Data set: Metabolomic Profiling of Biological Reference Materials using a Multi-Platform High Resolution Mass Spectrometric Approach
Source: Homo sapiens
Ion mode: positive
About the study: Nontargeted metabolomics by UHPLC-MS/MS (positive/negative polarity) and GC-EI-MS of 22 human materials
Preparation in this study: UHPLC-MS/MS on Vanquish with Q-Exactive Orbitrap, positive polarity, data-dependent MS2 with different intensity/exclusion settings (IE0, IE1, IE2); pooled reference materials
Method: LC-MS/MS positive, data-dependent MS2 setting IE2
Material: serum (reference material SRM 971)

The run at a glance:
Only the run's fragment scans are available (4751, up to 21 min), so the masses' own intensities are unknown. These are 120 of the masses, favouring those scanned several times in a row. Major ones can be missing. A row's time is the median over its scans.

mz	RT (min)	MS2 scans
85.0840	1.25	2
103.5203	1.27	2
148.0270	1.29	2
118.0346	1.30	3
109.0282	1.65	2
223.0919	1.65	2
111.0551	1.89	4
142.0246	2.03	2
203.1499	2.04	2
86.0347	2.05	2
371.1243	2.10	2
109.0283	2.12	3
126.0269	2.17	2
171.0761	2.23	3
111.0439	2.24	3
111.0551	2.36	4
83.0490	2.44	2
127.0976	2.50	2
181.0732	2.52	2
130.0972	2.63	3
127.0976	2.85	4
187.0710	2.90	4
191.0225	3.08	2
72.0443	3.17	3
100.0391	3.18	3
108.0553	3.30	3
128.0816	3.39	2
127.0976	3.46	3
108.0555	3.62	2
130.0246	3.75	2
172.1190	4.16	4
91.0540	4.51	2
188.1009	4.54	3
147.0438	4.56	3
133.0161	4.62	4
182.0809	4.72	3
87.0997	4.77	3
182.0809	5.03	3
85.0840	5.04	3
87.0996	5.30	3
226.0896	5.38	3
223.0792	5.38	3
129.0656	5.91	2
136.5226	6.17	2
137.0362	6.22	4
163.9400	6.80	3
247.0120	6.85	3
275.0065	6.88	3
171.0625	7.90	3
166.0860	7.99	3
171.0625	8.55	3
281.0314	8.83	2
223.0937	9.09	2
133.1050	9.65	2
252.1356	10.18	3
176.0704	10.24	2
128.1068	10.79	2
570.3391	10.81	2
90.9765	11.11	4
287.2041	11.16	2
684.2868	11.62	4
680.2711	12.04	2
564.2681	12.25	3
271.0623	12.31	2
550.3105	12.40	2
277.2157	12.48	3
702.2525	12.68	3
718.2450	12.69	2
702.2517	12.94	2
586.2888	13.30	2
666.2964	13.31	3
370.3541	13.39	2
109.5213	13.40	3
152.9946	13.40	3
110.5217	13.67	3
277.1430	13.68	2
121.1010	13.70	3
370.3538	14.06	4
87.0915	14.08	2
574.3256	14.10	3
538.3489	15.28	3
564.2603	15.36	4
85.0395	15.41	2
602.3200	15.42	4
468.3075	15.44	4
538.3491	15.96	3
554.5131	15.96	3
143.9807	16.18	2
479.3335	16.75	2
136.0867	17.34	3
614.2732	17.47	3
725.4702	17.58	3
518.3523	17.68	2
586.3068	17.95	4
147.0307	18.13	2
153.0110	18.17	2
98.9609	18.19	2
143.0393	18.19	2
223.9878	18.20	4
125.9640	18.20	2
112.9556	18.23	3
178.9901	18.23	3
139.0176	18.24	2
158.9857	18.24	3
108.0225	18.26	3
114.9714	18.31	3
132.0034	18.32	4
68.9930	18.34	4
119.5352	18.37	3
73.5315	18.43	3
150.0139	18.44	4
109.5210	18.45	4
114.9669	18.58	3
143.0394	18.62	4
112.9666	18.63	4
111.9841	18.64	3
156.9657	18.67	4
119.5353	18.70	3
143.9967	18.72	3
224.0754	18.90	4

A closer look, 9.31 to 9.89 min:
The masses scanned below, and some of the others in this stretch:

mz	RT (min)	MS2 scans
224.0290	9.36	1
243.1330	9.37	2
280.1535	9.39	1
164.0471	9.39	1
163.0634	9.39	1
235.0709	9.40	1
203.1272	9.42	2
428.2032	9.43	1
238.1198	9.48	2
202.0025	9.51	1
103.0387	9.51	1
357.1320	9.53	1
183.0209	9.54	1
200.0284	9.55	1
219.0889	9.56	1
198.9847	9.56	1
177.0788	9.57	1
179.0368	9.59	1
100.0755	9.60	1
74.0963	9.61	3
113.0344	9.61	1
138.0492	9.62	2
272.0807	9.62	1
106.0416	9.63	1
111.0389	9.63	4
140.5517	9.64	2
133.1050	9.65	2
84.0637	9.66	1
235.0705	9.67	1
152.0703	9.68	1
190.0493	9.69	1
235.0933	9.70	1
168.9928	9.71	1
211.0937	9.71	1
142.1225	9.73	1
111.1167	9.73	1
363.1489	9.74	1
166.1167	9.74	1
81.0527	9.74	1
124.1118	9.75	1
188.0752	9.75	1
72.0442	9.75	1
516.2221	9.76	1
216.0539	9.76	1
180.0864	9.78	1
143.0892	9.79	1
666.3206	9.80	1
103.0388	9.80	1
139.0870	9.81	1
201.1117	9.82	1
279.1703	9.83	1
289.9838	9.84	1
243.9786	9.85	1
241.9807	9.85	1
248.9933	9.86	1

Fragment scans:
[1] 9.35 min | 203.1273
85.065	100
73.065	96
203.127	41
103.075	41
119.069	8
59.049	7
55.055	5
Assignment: The ion is C10H19O4+. Confidence 1.00.
Assigned peaks:
m/z 55.055 C4H7+ loss of C6H12O4
m/z 59.049 C3H7O+ loss of C7H12O3
m/z 73.065 C4H9O+ loss of C6H10O3
m/z 85.065 C5H9O+ loss of C5H10O3
m/z 103.075 C5H11O2+ loss of C5H8O2
m/z 119.069 C5H11O3+ loss of C5H8O
m/z 203.127 precursor
Possible structures for C10H18O4 [M+H]+ (probability):
1,4-Butanediol diglycidyl ether, C(CCOCC1CO1)COCC1CO1 (0.18)
something else (0.82)

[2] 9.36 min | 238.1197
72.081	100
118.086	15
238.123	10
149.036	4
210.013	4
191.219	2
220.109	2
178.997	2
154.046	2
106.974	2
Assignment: Tentative formulas, best first: C9H21NO4P+ 0.86. Top candidate: [M+H]+ of C9H20NO4P. Assuming C9H21NO4P+: assigned product ions: 149.036 C5H10O3P+, 72.081 C4H10N+. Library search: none.

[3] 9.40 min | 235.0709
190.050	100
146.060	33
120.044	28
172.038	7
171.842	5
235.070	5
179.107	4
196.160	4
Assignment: The ion is C11H11N2O4+. Confidence 1.00.
Assigned peaks:
m/z 120.044 C7H6NO+ loss of C4H5NO3
m/z 146.060 C9H8NO+ loss of C2H3NO3
m/z 172.038 C10H6NO2+ loss of CH5NO2
m/z 190.050 C10H8NO3+ loss of CH3NO
m/z 235.070 precursor
Possible structures (probability):
2-[(2-aminobenzoyl)amino]butanedioic acid, Nc1ccccc1C(=O)NC(CC(=O)O)C(=O)O as [M+H-H2O]+ (0.14)
O=C(O)CC1NC(=O)c2ccccc2NC1=O as [M+H]+ (0.03)
something else (0.83)

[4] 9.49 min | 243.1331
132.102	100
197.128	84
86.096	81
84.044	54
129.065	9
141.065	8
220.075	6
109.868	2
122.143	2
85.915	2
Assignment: Likely formula C11H18N2O4 ([M+H]+, ion C11H19N2O4+). Confidence 0.81.
Assigned peaks:
m/z 84.044 C4H6NO+ loss of C7H13NO3
m/z 86.096 C5H12N+ loss of C6H7NO4
m/z 129.065 C5H9N2O2+ loss of C6H10O2
m/z 132.102 C6H14NO2+ loss of C5H5NO2
m/z 141.065 C6H9N2O2+ loss of C5H10O2
m/z 197.128 C10H17N2O2+ loss of CH2O2
Possible structures for C11H18N2O4 [M+H]+ (probability):
3-(5-butan-2-yl-3,6-dioxopiperazin-2-yl)propanoic acid, CCC(C)C1NC(=O)C(CCC(=O)O)NC1=O (0.05)
PyroglutamylIsoleucine, CCC(C)C(NC(=O)C1CCC(=O)N1)C(=O)O (0.05)
Pyroglutamylleucine, CC(C)CC(NC(=O)C1CCC(=O)N1)C(=O)O (0.05)
something else (0.85)

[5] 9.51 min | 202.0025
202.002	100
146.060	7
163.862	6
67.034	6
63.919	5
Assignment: Tentative composition C9H6ClNNaO+.

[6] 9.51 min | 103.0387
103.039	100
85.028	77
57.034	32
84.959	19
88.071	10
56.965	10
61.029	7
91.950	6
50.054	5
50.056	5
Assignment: Likely formula C4H6O3 ([M+H]+, ion C4H7O3+). Confidence 0.95.
Assigned peaks:
m/z 57.034 C3H5O+ loss of CH2O2
m/z 61.029 C2H5O2+ loss of C2H2O
m/z 85.028 C4H5O2+ loss of H2O
m/z 103.039 precursor
Possible structures for C4H6O3 [M+H]+ (probability):
Acetoacetic acid, CC(=O)CC(=O)O (0.09)
O=C1CC(O)CO1 (0.06)
3,4-dihydroxybut-3-en-2-one, CC(=O)C(O)=CO (0.05)
something else (0.80)

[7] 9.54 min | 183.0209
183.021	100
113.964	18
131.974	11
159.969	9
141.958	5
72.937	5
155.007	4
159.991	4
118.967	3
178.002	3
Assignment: Reads as inorganic or metal-containing ion. Confidence 0.80.

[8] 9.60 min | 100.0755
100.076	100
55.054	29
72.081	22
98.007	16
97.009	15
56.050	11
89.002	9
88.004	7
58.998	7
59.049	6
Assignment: The ion is C5H10NO+. Confidence 1.00.
Assigned peaks:
m/z 55.054 C4H7+ loss of CH3NO
m/z 56.050 C3H6N+ loss of C2H4O
m/z 59.049 C3H7O+ loss of C2H3N
m/z 72.081 C4H10N+ loss of CO
m/z 100.076 precursor
Possible structures for C5H9NO [M+H]+ (probability):
butan-2-one cyanohydrin, CCC(C)(O)C#N (0.18)
something else (0.82)

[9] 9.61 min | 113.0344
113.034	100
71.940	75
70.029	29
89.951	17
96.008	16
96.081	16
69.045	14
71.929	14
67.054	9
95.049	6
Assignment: Likely formula C4H4N2O2 ([M+H]+, ion C4H5N2O2+).

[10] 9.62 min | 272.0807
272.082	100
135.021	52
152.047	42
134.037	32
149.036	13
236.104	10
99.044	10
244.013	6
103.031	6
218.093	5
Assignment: Neutral losses: HCl to 236.104. Fragments with one fitting formula: 99.044 C5H7O2+. Tentative formulas, best first: C8H20NO5P2+ 0.14. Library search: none.

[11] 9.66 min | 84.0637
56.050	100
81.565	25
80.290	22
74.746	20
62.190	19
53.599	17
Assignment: The ion is C4H7N2+. The selected precursor is its M+1 isotope peak.

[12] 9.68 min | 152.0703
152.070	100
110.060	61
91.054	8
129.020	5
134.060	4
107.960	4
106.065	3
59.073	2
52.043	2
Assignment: [M+H]+ of C8H9NO2, probably Acetaminophen, CC(=O)Nc1ccc(O)cc1. Confidence 0.77.
Assigned peaks:
m/z 91.054 C7H7+ loss of CH3NO2
m/z 106.065 C7H8N+ loss of CH2O2
m/z 110.060 C6H8NO+ loss of C2H2O
m/z 134.060 C8H8NO+ loss of H2O
m/z 152.070 precursor
Possible structures for C8H9NO2 [M+H]+ (probability):
Acetaminophen, CC(=O)Nc1ccc(O)cc1 (0.77)
something else (0.23)

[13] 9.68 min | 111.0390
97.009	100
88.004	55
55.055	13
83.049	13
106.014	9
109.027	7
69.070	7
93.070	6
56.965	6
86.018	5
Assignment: No confident formula. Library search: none.

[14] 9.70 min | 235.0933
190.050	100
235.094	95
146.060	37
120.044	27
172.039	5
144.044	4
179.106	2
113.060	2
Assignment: Tentative composition C11H16NaO4+. This ion alone may not settle the call. Much of the strong signal is not assigned to this ion.

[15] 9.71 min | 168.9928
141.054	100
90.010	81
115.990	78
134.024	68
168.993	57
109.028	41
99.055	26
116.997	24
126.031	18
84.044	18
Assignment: The ion is C5H6NaO3S+. This ion alone may not settle the call. Much of the strong signal is not assigned to this ion.

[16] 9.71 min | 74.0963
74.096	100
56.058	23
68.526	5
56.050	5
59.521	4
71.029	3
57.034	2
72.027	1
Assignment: Tentative composition C4H12N+.

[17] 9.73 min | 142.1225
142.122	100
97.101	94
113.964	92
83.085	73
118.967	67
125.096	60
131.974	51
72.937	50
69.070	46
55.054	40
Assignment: Tentative composition C8H16NO+. Confidence 0.77.
Assigned peaks:
m/z 55.054 C4H7+ loss of C4H9NO
m/z 69.070 C5H9+ loss of C3H7NO
m/z 83.085 C6H11+ loss of C2H5NO
m/z 97.101 C7H13+ loss of CH3NO
m/z 125.096 C8H13O+ loss of NH3
m/z 142.122 precursor

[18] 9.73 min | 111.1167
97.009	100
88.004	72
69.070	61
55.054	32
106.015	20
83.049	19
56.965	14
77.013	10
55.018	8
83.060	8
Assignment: The ion is C8H15+. Much of the strong signal is not assigned to this ion.

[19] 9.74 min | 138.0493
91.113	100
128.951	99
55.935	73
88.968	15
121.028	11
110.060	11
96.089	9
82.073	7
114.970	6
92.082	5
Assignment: No confident formula. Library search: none.

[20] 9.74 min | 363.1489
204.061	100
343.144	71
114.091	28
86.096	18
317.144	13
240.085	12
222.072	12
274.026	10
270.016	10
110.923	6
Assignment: Neutral losses: CH2O2 to 317.144. Fragments with one fitting formula: 114.091 C6H12NO+, 86.096 C5H12N+. No confident formula. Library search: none.

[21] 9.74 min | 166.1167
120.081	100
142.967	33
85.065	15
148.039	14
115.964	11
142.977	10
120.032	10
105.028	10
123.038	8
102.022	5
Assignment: No confident formula. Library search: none.

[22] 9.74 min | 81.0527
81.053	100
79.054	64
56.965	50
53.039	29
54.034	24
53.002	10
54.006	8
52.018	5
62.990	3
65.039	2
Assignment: No confident formula. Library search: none.

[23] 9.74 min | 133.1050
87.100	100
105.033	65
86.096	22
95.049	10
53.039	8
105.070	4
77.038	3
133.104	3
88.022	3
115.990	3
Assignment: The ion is C6H14NO2+. The selected precursor is its M+1 isotope peak.

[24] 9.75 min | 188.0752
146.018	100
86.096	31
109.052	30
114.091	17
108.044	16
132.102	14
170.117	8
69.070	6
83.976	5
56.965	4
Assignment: Fragments with one fitting formula: 114.091 C6H12NO+, 86.096 C5H12N+, 69.070 C5H9+. No confident formula. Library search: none.

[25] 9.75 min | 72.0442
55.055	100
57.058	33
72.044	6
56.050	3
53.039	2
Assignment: Tentative composition C3H6NO+.

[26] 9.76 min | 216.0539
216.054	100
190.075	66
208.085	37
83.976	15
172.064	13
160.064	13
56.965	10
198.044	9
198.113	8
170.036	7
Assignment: Neutral losses: H2O to 198.044, CO2 to 172.064. No confident formula. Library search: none.

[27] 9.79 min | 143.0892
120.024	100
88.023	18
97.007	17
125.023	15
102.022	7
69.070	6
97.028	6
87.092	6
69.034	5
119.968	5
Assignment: Fragments with one fitting formula: 69.070 C5H9+. No confident formula. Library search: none.

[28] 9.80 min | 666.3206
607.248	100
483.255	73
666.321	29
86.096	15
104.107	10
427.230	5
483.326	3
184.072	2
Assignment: Neutral losses: C3H9N to 607.248. Fragments with one fitting formula: 104.107 C5H14NO+, 86.096 C5H12N+. No confident formula. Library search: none.

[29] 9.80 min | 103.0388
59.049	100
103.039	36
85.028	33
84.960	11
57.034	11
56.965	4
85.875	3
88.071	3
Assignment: The ion is C4H7O3+. Confidence 1.00.
Assigned peaks:
m/z 57.034 C3H5O+ loss of CH2O2
m/z 59.049 C3H7O+ loss of CO2
m/z 85.028 C4H5O2+ loss of H2O
m/z 103.039 precursor

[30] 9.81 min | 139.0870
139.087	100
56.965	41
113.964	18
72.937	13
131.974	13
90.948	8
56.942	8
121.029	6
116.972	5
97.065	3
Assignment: Tentative composition C7H11N2O+. Possibly formed in the source.

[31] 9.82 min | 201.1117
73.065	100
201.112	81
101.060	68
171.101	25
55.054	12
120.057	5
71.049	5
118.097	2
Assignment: The ion is C10H17O4+. Confidence 1.00.
Assigned peaks:
m/z 55.054 C4H7+ loss of C6H10O4
m/z 71.049 C4H7O+ loss of C6H10O3
m/z 73.065 C4H9O+ loss of C6H8O3
m/z 101.060 C5H9O2+ loss of C5H8O2
m/z 171.101 C9H15O3+ loss of CH2O
m/z 201.112 precursor

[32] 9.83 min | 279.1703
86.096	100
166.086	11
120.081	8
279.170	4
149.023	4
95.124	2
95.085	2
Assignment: Likely H-Leu-Phe-OH, CC(C)CC(N)C(=O)NC(Cc1ccccc1)C(=O)O or a close isomer (C15H22N2O3, [M+H]+). Confidence 0.74. Class: Carboxylic acids and derivatives.
Assigned peaks:
m/z 86.096 C5H12N+ loss of C10H11NO3
m/z 120.081 C8H10N+ loss of C7H13NO3
m/z 149.023 C8H5O3+ loss of C7H18N2
m/z 166.086 C9H12NO2+ loss of C6H11NO
m/z 279.170 precursor
Possible structures for C15H22N2O3 [M+H]+ (probability):
H-Leu-Phe-OH, CC(C)CC(N)C(=O)NC(Cc1ccccc1)C(=O)O (0.41)
H-Ile-Phe, CCC(C)C(N)C(=O)NC(Cc1ccccc1)C(=O)O (0.06)
something else (0.53)

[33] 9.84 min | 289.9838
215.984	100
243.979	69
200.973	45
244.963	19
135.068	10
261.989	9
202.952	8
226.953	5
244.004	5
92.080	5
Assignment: Reads as inorganic or metal-containing ion. Confidence 0.80.

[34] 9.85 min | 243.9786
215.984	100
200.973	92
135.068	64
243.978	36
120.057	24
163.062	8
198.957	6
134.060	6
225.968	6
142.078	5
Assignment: Neutral losses: CO to 215.984, HNCO to 200.973. No confident formula. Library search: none.

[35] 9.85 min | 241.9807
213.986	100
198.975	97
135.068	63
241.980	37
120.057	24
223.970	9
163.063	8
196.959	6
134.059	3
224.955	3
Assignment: The ion is C9H9BrNO2+. Confidence 0.98.
Assigned peaks:
m/z 120.057 C8H8O+•
m/z 135.068 C8H9NO+•
m/z 196.959 C8H6BrO+ loss of CH3NO
m/z 198.975 C8H8BrO+ loss of HNCO
m/z 213.986 C8H9BrNO+ loss of CO
m/z 223.970 C9H7BrNO+ loss of H2O
m/z 241.980 precursor
Possible structures for C9H8BrNO2 [M+H]+ (probability):
7-bromo-6-hydroxy-3,4-dihydro-2H-isoquinolin-1-one, O=C1NCCc2cc(O)c(Br)cc21 (0.07)
O=C=NCCc1ccc(O)c(Br)c1 (in silico) (0.05)
6-bromo-7-hydroxy-3,4-dihydro-2H-isoquinolin-1-one, O=C1NCCc2cc(Br)c(O)cc21 (0.03)
something else (0.85)

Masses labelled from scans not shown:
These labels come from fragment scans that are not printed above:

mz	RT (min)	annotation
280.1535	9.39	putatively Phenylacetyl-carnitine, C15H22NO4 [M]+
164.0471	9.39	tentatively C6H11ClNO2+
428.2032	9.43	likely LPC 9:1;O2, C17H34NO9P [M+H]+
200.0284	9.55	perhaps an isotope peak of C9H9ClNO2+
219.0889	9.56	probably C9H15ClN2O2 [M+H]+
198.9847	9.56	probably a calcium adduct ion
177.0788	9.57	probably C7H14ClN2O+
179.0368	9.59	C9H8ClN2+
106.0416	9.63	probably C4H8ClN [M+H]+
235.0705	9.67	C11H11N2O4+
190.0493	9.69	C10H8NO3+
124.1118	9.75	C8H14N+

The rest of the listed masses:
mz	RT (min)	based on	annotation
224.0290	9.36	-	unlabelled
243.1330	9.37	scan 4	probably C11H18N2O4 [M+H]+
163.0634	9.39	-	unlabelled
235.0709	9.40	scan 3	C11H11N2O4+
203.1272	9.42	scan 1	C10H19O4+
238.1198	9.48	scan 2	unlabelled
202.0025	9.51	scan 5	tentatively C9H6ClNNaO+
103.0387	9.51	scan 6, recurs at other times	probably C4H6O3 [M+H]+ (perhaps background, or a peak's tail)
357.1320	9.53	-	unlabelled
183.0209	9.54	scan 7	probably an inorganic or metal-containing ion
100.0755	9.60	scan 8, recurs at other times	C5H10NO+ (perhaps background, or a peak's tail)
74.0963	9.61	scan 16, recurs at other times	tentatively C4H12N+ (perhaps background, or a peak's tail)
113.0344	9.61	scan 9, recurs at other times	probably C4H4N2O2 [M+H]+ (perhaps background, or a peak's tail)
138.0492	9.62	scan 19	unlabelled
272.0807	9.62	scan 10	unlabelled
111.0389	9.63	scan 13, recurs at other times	unlabelled (perhaps background, or a peak's tail)
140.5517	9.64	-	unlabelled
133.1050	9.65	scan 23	perhaps an isotope peak of C6H14NO2+
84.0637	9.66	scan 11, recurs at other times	perhaps an isotope peak of C4H7N2+ (perhaps background, or a peak's tail)
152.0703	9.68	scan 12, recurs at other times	likely Acetaminophen, C8H9NO2 [M+H]+ (perhaps background, or a peak's tail)
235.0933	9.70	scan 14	tentatively C11H16NaO4+ (the spectrum may be mixed)
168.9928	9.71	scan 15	probably C5H6NaO3S+ (the spectrum may be mixed)
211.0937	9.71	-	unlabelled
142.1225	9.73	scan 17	tentatively C8H16NO+
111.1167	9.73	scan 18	probably C8H15+ (the spectrum may be mixed)
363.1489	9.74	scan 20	unlabelled
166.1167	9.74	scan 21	unlabelled
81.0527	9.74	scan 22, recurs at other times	unlabelled (perhaps background, or a peak's tail)
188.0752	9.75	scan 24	unlabelled
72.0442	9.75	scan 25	tentatively C3H6NO+
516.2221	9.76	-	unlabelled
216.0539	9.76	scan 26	unlabelled
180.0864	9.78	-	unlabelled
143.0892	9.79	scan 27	unlabelled
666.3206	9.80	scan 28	unlabelled
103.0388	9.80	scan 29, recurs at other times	C4H7O3+ (perhaps background, or a peak's tail)
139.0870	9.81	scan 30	tentatively C7H11N2O+
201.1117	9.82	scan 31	C10H17O4+
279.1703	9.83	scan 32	likely H-Leu-Phe-OH or an isomer, C15H22N2O3 [M+H]+
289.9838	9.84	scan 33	probably an inorganic or metal-containing ion
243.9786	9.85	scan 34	unlabelled
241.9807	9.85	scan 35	C9H9BrNO2+
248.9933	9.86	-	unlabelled